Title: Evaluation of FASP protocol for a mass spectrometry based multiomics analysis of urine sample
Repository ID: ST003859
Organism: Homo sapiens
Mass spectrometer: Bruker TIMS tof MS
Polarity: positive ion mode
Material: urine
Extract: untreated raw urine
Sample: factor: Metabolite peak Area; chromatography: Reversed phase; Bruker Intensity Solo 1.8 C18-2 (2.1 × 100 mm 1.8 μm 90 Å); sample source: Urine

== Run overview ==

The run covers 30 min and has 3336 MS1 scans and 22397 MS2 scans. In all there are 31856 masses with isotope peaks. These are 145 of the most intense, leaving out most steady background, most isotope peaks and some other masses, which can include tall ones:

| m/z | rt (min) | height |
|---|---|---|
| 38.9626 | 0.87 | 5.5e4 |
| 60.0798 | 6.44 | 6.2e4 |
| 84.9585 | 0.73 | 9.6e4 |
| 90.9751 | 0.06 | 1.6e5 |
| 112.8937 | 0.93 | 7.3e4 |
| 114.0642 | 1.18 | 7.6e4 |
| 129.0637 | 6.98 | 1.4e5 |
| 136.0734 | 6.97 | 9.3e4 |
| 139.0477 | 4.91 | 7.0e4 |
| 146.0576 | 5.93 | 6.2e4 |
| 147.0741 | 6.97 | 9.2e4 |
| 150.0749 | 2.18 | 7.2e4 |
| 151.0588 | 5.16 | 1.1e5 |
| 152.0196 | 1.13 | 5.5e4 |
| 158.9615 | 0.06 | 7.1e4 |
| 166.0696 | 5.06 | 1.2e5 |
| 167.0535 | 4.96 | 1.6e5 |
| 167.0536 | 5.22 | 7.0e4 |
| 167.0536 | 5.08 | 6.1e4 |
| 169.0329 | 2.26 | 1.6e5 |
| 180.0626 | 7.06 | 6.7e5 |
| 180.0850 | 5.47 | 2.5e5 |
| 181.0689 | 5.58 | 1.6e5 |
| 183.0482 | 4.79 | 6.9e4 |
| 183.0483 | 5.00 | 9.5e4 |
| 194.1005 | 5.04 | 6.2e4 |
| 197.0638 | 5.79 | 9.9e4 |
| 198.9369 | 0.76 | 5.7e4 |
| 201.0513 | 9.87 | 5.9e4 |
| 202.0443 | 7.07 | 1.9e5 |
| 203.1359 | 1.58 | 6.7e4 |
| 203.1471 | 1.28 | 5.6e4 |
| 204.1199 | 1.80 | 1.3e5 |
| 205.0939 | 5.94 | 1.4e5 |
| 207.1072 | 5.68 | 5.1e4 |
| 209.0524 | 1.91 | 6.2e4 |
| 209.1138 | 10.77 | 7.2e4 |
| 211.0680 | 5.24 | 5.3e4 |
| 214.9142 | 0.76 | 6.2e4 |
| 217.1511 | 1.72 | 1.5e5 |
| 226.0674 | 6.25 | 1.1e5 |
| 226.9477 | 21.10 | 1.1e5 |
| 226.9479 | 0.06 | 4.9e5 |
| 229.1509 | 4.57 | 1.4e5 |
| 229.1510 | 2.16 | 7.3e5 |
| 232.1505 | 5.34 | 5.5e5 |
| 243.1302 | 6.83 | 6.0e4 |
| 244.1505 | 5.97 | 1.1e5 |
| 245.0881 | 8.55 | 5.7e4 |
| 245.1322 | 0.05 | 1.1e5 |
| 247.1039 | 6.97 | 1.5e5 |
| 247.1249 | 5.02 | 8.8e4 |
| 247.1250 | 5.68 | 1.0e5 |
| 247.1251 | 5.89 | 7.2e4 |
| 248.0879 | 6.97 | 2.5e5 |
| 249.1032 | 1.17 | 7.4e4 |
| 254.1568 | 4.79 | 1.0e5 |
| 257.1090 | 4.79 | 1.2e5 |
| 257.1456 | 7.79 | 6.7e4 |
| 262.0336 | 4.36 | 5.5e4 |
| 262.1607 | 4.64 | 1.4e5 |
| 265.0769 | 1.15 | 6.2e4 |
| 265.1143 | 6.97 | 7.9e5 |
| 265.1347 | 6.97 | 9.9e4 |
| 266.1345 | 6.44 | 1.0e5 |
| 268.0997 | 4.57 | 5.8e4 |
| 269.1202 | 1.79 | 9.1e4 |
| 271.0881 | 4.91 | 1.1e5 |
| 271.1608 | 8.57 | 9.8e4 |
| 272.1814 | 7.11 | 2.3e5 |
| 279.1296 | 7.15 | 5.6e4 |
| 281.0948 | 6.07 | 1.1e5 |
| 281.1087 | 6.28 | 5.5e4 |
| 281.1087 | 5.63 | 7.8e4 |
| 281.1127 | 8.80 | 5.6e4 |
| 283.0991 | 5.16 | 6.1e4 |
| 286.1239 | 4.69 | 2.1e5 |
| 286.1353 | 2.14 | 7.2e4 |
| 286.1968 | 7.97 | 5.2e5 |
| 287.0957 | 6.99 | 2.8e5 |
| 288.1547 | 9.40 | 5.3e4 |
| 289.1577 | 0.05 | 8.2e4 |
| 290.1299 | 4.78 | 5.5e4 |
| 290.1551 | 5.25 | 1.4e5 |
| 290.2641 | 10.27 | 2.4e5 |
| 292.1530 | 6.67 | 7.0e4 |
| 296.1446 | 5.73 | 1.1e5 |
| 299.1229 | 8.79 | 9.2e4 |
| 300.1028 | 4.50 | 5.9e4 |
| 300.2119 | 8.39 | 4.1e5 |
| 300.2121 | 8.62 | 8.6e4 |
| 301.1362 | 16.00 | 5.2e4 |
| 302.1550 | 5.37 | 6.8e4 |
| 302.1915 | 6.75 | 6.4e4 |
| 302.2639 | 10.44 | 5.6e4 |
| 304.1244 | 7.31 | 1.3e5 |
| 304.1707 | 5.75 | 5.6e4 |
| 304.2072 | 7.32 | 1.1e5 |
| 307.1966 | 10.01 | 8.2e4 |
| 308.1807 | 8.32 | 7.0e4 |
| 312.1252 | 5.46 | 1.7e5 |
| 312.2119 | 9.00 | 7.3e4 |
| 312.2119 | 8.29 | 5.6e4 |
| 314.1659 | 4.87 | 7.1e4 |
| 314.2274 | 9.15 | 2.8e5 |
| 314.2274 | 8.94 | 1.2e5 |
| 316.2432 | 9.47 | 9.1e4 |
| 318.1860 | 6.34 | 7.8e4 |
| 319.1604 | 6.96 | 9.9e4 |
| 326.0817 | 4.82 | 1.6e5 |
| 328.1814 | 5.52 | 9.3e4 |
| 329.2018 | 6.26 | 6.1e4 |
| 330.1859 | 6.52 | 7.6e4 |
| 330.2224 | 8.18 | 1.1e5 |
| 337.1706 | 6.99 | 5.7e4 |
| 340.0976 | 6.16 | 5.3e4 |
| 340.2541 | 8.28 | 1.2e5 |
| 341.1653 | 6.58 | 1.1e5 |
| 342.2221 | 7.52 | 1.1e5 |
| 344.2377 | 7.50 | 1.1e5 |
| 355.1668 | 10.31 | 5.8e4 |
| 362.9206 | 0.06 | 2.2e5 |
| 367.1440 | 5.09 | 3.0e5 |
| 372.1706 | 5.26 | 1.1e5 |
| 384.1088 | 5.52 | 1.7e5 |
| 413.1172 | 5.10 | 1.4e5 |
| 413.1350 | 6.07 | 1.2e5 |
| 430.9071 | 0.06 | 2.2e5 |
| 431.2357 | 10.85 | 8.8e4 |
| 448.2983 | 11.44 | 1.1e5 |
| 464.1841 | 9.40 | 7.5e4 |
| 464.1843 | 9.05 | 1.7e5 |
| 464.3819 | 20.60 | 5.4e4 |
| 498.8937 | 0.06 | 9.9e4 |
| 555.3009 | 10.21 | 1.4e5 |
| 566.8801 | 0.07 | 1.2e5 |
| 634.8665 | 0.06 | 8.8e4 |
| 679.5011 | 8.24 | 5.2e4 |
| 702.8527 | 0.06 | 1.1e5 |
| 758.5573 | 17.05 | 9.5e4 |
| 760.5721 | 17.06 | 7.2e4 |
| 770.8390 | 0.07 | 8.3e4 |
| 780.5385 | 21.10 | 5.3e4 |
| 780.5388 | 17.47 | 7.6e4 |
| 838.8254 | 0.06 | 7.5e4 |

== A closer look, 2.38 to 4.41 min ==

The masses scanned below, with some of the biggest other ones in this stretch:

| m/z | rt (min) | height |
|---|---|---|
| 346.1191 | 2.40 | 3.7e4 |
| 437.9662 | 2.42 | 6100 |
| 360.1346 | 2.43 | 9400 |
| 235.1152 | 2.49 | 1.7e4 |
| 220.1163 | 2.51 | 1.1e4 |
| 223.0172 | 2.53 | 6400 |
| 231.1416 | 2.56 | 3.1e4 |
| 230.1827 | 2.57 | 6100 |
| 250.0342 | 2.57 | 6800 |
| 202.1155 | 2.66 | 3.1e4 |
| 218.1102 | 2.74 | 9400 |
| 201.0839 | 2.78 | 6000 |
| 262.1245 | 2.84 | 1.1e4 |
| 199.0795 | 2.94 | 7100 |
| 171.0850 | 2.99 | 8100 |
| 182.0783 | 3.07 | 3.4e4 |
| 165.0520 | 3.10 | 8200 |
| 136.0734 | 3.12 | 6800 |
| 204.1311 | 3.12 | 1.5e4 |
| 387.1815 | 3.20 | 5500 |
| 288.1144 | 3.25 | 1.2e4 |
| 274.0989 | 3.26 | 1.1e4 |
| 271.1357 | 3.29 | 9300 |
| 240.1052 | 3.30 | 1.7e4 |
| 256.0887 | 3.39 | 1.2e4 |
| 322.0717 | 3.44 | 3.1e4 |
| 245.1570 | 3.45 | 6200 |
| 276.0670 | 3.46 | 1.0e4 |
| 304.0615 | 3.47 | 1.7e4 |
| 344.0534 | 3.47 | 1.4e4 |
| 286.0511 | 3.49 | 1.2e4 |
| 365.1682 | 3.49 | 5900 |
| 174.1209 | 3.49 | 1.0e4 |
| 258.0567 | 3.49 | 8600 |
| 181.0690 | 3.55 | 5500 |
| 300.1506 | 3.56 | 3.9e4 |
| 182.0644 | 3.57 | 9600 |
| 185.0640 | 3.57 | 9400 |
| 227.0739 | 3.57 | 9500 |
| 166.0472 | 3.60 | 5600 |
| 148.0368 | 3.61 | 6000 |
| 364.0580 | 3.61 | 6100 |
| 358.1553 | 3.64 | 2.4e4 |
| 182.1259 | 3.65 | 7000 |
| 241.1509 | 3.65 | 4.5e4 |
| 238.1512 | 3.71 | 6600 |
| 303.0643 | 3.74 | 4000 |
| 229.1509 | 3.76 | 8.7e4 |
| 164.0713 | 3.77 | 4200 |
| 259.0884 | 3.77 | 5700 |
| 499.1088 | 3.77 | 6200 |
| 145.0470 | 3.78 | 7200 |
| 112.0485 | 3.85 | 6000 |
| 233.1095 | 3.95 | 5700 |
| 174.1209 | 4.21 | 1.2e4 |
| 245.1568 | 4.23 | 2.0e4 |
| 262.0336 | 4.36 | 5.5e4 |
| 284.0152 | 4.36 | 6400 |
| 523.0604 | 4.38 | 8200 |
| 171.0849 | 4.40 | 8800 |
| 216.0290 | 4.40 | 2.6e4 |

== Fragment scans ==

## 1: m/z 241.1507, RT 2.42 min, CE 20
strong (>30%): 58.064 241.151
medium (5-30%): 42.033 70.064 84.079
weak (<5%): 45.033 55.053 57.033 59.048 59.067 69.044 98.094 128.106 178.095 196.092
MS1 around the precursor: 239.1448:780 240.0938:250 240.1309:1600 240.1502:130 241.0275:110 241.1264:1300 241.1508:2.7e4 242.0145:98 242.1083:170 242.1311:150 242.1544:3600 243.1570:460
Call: Fragment formulas: 70.064 C4H8N+, 58.064 C3H8N+, 42.033 C2H4N+. Tentative composition C12H21N2O3+.

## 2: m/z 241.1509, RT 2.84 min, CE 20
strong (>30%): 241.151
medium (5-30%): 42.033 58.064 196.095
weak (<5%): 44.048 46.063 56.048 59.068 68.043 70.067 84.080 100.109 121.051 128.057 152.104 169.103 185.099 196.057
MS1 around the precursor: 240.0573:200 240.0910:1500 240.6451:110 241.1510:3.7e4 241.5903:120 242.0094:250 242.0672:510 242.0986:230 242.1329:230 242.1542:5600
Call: Tentative composition C12H21N2O3+.

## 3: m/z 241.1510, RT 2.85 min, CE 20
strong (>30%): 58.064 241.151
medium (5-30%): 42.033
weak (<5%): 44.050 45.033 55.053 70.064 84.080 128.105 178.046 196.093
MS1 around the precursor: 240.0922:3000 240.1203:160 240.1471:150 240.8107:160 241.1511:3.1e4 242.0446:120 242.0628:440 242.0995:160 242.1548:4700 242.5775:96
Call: Fragments: 128.105 C7H14NO+, 58.064 C3H8N+, 44.050 C2H6N+, 42.033 C2H4N+. Tentative composition C12H21N2O3+.

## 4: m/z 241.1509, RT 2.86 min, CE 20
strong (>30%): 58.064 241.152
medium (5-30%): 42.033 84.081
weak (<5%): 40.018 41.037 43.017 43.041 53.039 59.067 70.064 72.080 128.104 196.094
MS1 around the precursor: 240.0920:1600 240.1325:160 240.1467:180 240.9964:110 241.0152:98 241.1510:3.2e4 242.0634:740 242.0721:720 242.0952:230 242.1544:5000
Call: Tentative composition C12H21N2O3+.

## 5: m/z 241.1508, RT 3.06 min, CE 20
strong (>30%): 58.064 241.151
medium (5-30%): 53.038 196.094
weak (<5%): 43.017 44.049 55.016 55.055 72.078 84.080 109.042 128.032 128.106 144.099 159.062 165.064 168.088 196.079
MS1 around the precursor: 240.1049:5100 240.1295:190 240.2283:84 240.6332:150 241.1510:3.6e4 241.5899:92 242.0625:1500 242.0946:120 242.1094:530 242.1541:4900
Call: Tentative composition C12H21N2O3+. A better scan would help confirm this.

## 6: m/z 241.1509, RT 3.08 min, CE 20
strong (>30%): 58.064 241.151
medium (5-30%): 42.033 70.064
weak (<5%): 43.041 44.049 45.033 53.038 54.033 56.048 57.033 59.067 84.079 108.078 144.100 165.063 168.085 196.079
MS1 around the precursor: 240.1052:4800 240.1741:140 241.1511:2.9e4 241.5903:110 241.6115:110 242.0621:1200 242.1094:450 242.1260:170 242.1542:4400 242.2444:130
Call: Tentative composition C12H21N2O3+.

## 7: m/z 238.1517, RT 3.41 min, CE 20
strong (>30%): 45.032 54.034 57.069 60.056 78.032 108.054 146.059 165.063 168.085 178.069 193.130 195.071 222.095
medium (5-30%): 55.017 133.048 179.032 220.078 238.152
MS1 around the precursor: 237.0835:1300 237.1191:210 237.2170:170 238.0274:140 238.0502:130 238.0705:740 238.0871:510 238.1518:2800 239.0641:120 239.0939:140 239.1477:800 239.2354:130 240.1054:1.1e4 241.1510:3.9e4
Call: Losses from the precursor: CH3NO to 193.130. Low-mass fragments fit 57.069 C4H9+, 55.017 C3H3O+, 54.034 C3H4N+, 45.032 C2H5O+.

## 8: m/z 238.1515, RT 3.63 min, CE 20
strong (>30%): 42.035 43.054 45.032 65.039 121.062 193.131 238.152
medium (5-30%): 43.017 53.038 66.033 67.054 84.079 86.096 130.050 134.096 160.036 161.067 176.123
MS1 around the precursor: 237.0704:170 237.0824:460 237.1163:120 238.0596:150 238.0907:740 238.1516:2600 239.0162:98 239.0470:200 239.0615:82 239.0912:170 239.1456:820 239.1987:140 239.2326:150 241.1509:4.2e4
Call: Tentative composition C12H20N3O2+. A better scan would help confirm this.

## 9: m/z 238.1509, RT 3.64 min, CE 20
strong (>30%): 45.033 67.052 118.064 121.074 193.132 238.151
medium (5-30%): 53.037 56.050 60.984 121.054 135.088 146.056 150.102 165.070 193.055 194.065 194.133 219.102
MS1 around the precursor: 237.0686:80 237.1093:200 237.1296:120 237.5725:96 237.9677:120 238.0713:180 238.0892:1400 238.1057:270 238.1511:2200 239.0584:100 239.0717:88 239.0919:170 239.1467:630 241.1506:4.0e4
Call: Tentative composition C12H20N3O2+. A better scan would help confirm this. The spectrum may be mixed.

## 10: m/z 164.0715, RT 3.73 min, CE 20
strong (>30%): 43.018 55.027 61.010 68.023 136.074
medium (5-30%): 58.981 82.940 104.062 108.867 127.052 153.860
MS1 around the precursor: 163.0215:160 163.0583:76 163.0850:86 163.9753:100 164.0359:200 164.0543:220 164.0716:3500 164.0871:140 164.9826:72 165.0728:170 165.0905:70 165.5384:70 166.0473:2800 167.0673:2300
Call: Tentative composition C6H14NO2S+. A better scan would help confirm this.

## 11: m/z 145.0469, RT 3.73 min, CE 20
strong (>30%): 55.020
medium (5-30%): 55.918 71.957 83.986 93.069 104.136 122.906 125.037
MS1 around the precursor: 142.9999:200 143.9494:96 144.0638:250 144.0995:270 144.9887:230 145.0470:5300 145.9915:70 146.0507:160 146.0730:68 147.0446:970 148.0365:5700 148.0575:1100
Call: Tentative composition C6H9O4+. A better scan would help confirm this. Much of the strong signal is not assigned to this ion.

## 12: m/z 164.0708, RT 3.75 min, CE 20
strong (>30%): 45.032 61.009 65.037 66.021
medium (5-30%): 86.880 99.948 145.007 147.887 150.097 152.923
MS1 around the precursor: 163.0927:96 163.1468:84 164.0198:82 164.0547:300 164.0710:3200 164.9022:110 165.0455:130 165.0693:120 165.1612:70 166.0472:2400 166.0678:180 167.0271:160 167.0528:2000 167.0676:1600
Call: Tentative composition C6H14NO2S+. A better scan would help confirm this.

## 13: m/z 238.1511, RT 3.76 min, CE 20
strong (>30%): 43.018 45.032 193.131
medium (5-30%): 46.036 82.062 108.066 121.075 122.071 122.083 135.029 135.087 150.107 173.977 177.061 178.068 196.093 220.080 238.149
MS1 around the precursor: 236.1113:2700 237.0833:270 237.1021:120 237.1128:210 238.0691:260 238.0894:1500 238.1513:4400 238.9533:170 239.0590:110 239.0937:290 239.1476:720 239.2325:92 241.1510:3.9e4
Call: Tentative composition C12H20N3O2+. A better scan would help confirm this.

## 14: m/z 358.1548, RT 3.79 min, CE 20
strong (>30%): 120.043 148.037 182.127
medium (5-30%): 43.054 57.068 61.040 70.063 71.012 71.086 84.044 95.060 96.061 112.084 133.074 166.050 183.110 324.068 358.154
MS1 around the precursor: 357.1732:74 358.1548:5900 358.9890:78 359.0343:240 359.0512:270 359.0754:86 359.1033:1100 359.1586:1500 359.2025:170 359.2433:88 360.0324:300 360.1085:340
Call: Losses from the precursor: C6H8O6 to 182.127. Low-mass fragments fit 71.086 C5H11+, 71.012 C3H3O2+, 70.063 C4H8N+, 57.068 C4H9+, 43.054 C3H7+.

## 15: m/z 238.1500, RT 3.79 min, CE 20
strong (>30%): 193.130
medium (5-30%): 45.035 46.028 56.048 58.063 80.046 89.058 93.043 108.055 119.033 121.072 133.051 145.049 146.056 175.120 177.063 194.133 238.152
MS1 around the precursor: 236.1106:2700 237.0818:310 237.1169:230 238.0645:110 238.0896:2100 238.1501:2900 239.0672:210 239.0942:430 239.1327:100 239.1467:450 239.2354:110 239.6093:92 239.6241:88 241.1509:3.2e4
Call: Losses from the precursor: CH3NO to 193.130. Low-mass fragments fit 89.058 C4H9O2+, 58.063 C3H8N+, 56.048 C3H6N+, 45.035 C2H5O+.

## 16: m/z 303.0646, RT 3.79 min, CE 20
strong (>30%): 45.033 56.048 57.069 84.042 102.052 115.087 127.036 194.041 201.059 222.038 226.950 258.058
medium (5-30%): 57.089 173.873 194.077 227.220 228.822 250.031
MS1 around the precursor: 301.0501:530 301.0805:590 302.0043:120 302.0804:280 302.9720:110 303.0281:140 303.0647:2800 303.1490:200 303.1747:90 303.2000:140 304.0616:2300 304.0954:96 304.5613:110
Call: Losses from the precursor: C6H8O6 to 127.036. Low-mass fragments fit 115.087 C5H11N2O+, 57.069 C4H9+, 56.048 C3H6N+, 45.033 C2H5O+.

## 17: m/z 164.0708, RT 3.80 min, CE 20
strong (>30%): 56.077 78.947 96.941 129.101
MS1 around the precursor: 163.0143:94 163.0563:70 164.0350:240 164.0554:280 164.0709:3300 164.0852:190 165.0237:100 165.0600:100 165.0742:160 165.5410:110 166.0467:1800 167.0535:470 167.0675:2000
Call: Tentative composition C6H14NO2S+. A better scan would help confirm this. Much of the strong signal is not assigned to this ion.

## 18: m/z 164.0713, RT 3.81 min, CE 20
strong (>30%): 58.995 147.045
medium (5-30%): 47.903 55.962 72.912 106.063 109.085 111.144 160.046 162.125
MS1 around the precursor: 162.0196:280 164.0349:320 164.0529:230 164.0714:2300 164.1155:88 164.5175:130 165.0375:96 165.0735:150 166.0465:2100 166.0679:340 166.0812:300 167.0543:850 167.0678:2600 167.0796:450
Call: Composition C6H14NO2S+; not identified further. A better scan would help confirm this.

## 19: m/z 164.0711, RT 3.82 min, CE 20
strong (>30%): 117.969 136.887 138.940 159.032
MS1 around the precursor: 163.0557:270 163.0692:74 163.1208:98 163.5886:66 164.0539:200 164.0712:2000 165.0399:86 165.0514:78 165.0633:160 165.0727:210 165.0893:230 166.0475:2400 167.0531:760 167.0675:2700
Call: Composition C6H14NO2S+; not identified further. A better scan would help confirm this. Much of the strong signal is not assigned to this ion.

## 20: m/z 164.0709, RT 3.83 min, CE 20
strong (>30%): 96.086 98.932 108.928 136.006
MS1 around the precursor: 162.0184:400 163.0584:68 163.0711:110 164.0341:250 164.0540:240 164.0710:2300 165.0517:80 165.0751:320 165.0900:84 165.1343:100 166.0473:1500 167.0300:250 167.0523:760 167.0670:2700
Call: Composition C6H14NO2S+; not identified further. A better scan would help confirm this. Much of the strong signal is not assigned to this ion.

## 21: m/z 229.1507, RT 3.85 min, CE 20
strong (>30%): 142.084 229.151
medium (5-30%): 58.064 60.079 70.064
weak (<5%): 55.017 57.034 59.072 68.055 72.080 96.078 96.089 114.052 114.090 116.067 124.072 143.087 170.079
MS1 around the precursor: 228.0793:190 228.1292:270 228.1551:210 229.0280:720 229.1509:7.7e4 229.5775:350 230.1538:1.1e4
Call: Tentatively Tmap, CC(C(=O)N1CCCC1C(=O)[O-])[N+](C)(C)C (C11H21N2O3, [M]+). Class: Carboxylic acids and derivatives.
Structure candidates for C11H20N2O3 [M]+, most likely first:
  0.69 Tmap, CC(C(=O)N1CCCC1C(=O)[O-])[N+](C)(C)C
  0.31 none of these

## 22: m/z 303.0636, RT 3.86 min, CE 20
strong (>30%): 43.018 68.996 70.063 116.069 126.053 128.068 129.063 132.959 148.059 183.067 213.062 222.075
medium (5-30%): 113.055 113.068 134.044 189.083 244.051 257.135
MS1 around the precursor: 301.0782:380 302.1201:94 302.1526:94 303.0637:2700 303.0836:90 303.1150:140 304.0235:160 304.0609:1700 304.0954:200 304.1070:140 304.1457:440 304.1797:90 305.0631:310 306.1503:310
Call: Low-mass fragments fit 116.069 C5H10NO2+, 70.063 C4H8N+, 43.018 C2H3O+.

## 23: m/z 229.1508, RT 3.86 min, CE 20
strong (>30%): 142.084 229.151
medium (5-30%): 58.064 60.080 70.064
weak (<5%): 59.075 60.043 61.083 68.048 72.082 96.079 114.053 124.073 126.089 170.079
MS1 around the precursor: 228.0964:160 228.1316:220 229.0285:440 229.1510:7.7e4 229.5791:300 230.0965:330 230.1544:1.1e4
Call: Tentative composition C11H21N2O3+.

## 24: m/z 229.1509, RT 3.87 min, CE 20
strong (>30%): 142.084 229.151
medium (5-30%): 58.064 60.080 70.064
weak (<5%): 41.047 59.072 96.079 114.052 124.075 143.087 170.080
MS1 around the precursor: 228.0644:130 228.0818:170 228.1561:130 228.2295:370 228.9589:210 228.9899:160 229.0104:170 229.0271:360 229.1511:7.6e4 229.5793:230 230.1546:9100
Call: Tentatively Tmap, CC(C(=O)N1CCCC1C(=O)[O-])[N+](C)(C)C (C11H21N2O3, [M]+). Class: Carboxylic acids and derivatives.
Structure candidates for C11H20N2O3 [M]+, most likely first:
  0.69 Tmap, CC(C(=O)N1CCCC1C(=O)[O-])[N+](C)(C)C
  0.31 none of these

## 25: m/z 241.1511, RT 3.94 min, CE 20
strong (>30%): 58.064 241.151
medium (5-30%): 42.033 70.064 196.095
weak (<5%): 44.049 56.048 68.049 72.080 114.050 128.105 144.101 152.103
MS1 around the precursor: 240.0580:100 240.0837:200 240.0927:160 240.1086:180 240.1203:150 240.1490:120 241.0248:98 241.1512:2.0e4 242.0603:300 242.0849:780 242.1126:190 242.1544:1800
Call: Tentative composition C12H21N2O3+.

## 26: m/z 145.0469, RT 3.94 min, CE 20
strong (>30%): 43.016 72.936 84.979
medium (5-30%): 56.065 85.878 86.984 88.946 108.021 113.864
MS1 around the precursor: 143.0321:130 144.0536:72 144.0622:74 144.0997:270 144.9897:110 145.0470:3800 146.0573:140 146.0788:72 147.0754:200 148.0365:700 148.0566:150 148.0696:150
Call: Composition C6H9O4+; not identified further. A better scan would help confirm this. Much of the strong signal is not assigned to this ion.

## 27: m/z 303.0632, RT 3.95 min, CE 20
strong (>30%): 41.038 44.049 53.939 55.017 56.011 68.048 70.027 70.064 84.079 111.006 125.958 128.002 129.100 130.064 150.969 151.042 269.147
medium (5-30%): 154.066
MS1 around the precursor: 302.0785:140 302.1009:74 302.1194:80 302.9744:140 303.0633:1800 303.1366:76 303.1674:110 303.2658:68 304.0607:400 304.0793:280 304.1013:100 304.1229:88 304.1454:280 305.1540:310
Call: Composition C11H15N2O6S+; not identified further. This ion alone may not settle the call.

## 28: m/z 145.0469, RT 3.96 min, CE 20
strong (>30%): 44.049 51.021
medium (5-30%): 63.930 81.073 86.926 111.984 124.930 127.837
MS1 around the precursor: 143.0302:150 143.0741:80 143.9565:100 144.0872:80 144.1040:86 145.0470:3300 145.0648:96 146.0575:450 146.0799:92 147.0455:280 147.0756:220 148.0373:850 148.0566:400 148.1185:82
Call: Composition C6H9O4+; not identified further. A better scan would help confirm this. Much of the strong signal is not assigned to this ion.

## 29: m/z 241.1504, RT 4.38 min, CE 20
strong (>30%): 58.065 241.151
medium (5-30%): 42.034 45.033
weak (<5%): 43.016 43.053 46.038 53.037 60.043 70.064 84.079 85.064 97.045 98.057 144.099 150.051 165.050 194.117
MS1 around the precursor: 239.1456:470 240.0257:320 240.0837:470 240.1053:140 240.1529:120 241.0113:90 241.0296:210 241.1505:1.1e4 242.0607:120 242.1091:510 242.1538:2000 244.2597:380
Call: Fragments: 58.065 C3H8N+, 42.034 C2H4N+. Tentative composition C12H21N2O3+.

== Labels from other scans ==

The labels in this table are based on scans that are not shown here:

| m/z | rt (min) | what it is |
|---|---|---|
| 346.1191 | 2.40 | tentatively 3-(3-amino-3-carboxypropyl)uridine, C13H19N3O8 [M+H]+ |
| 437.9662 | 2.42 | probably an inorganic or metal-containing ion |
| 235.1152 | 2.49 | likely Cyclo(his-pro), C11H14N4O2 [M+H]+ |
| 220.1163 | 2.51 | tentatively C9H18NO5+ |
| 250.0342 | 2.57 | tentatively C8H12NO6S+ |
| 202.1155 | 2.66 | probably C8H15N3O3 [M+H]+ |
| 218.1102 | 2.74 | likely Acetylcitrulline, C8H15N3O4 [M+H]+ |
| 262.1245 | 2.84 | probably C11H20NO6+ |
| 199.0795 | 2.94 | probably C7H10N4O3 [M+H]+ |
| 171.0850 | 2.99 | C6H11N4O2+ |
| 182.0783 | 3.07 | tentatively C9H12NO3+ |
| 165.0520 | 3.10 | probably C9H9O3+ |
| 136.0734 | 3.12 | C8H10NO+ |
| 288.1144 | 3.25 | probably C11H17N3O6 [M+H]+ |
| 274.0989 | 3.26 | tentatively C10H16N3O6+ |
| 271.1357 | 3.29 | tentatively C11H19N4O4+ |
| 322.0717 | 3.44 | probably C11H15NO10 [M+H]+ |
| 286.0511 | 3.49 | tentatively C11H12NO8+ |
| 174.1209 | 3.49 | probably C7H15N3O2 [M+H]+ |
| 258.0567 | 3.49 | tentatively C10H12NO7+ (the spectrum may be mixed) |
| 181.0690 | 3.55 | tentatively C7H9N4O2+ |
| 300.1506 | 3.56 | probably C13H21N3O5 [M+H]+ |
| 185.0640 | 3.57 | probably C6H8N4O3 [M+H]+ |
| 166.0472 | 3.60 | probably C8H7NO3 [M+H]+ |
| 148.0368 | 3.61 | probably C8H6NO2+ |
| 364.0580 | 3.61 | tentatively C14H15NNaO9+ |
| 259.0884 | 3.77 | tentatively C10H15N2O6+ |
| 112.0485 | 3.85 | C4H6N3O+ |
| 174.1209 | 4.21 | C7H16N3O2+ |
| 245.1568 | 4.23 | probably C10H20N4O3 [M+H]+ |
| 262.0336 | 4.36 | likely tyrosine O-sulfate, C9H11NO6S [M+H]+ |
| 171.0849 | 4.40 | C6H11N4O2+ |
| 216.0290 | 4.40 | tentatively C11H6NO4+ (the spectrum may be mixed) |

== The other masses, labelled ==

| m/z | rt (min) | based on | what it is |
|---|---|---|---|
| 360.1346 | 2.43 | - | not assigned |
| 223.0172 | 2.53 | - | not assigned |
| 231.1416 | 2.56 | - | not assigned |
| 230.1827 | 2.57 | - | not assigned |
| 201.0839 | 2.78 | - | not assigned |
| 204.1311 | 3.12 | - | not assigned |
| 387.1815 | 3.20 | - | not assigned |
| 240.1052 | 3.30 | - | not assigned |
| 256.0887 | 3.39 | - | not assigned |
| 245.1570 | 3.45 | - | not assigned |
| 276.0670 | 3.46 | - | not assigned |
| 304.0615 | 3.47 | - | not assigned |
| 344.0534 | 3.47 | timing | probably [M+Na]+ of the molecule that gives 322.0717 (C11H15NO10) |
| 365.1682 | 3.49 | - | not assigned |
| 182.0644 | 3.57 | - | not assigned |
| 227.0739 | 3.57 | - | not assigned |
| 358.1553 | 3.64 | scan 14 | not assigned |
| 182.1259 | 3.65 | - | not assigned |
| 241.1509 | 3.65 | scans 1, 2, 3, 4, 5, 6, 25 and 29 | tentatively C12H21N2O3+ |
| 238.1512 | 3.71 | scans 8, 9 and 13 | tentatively C12H20N3O2+ |
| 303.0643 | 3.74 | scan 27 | probably C11H15N2O6S+ |
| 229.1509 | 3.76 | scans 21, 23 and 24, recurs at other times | tentatively Tmap, C11H21N2O3 [M]+ (perhaps background, or a peak's tail) |
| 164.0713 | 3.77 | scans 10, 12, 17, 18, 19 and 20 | tentatively C6H14NO2S+ |
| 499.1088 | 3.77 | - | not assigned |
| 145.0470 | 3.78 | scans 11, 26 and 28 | tentatively C6H9O4+ (the spectrum may be mixed) |
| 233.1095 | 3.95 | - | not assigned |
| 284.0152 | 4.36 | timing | probably [M+Na]+ of the molecule that gives 262.0336 (likely tyrosine O-sulfate) |
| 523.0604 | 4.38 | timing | probably [2M+H]+ of the molecule that gives 262.0336 (likely tyrosine O-sulfate) |

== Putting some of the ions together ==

- At 3.44 min, 2 masses probably come from one molecule, C11H15NO10: 322.0717 [M+H]+ and 344.0534 [M+Na]+.
- At 4.36 min, 3 masses probably come from one molecule, likely tyrosine O-sulfate (C9H11NO6S): 262.0336 [M+H]+, 284.0152 [M+Na]+ and 523.0604 [2M+H]+.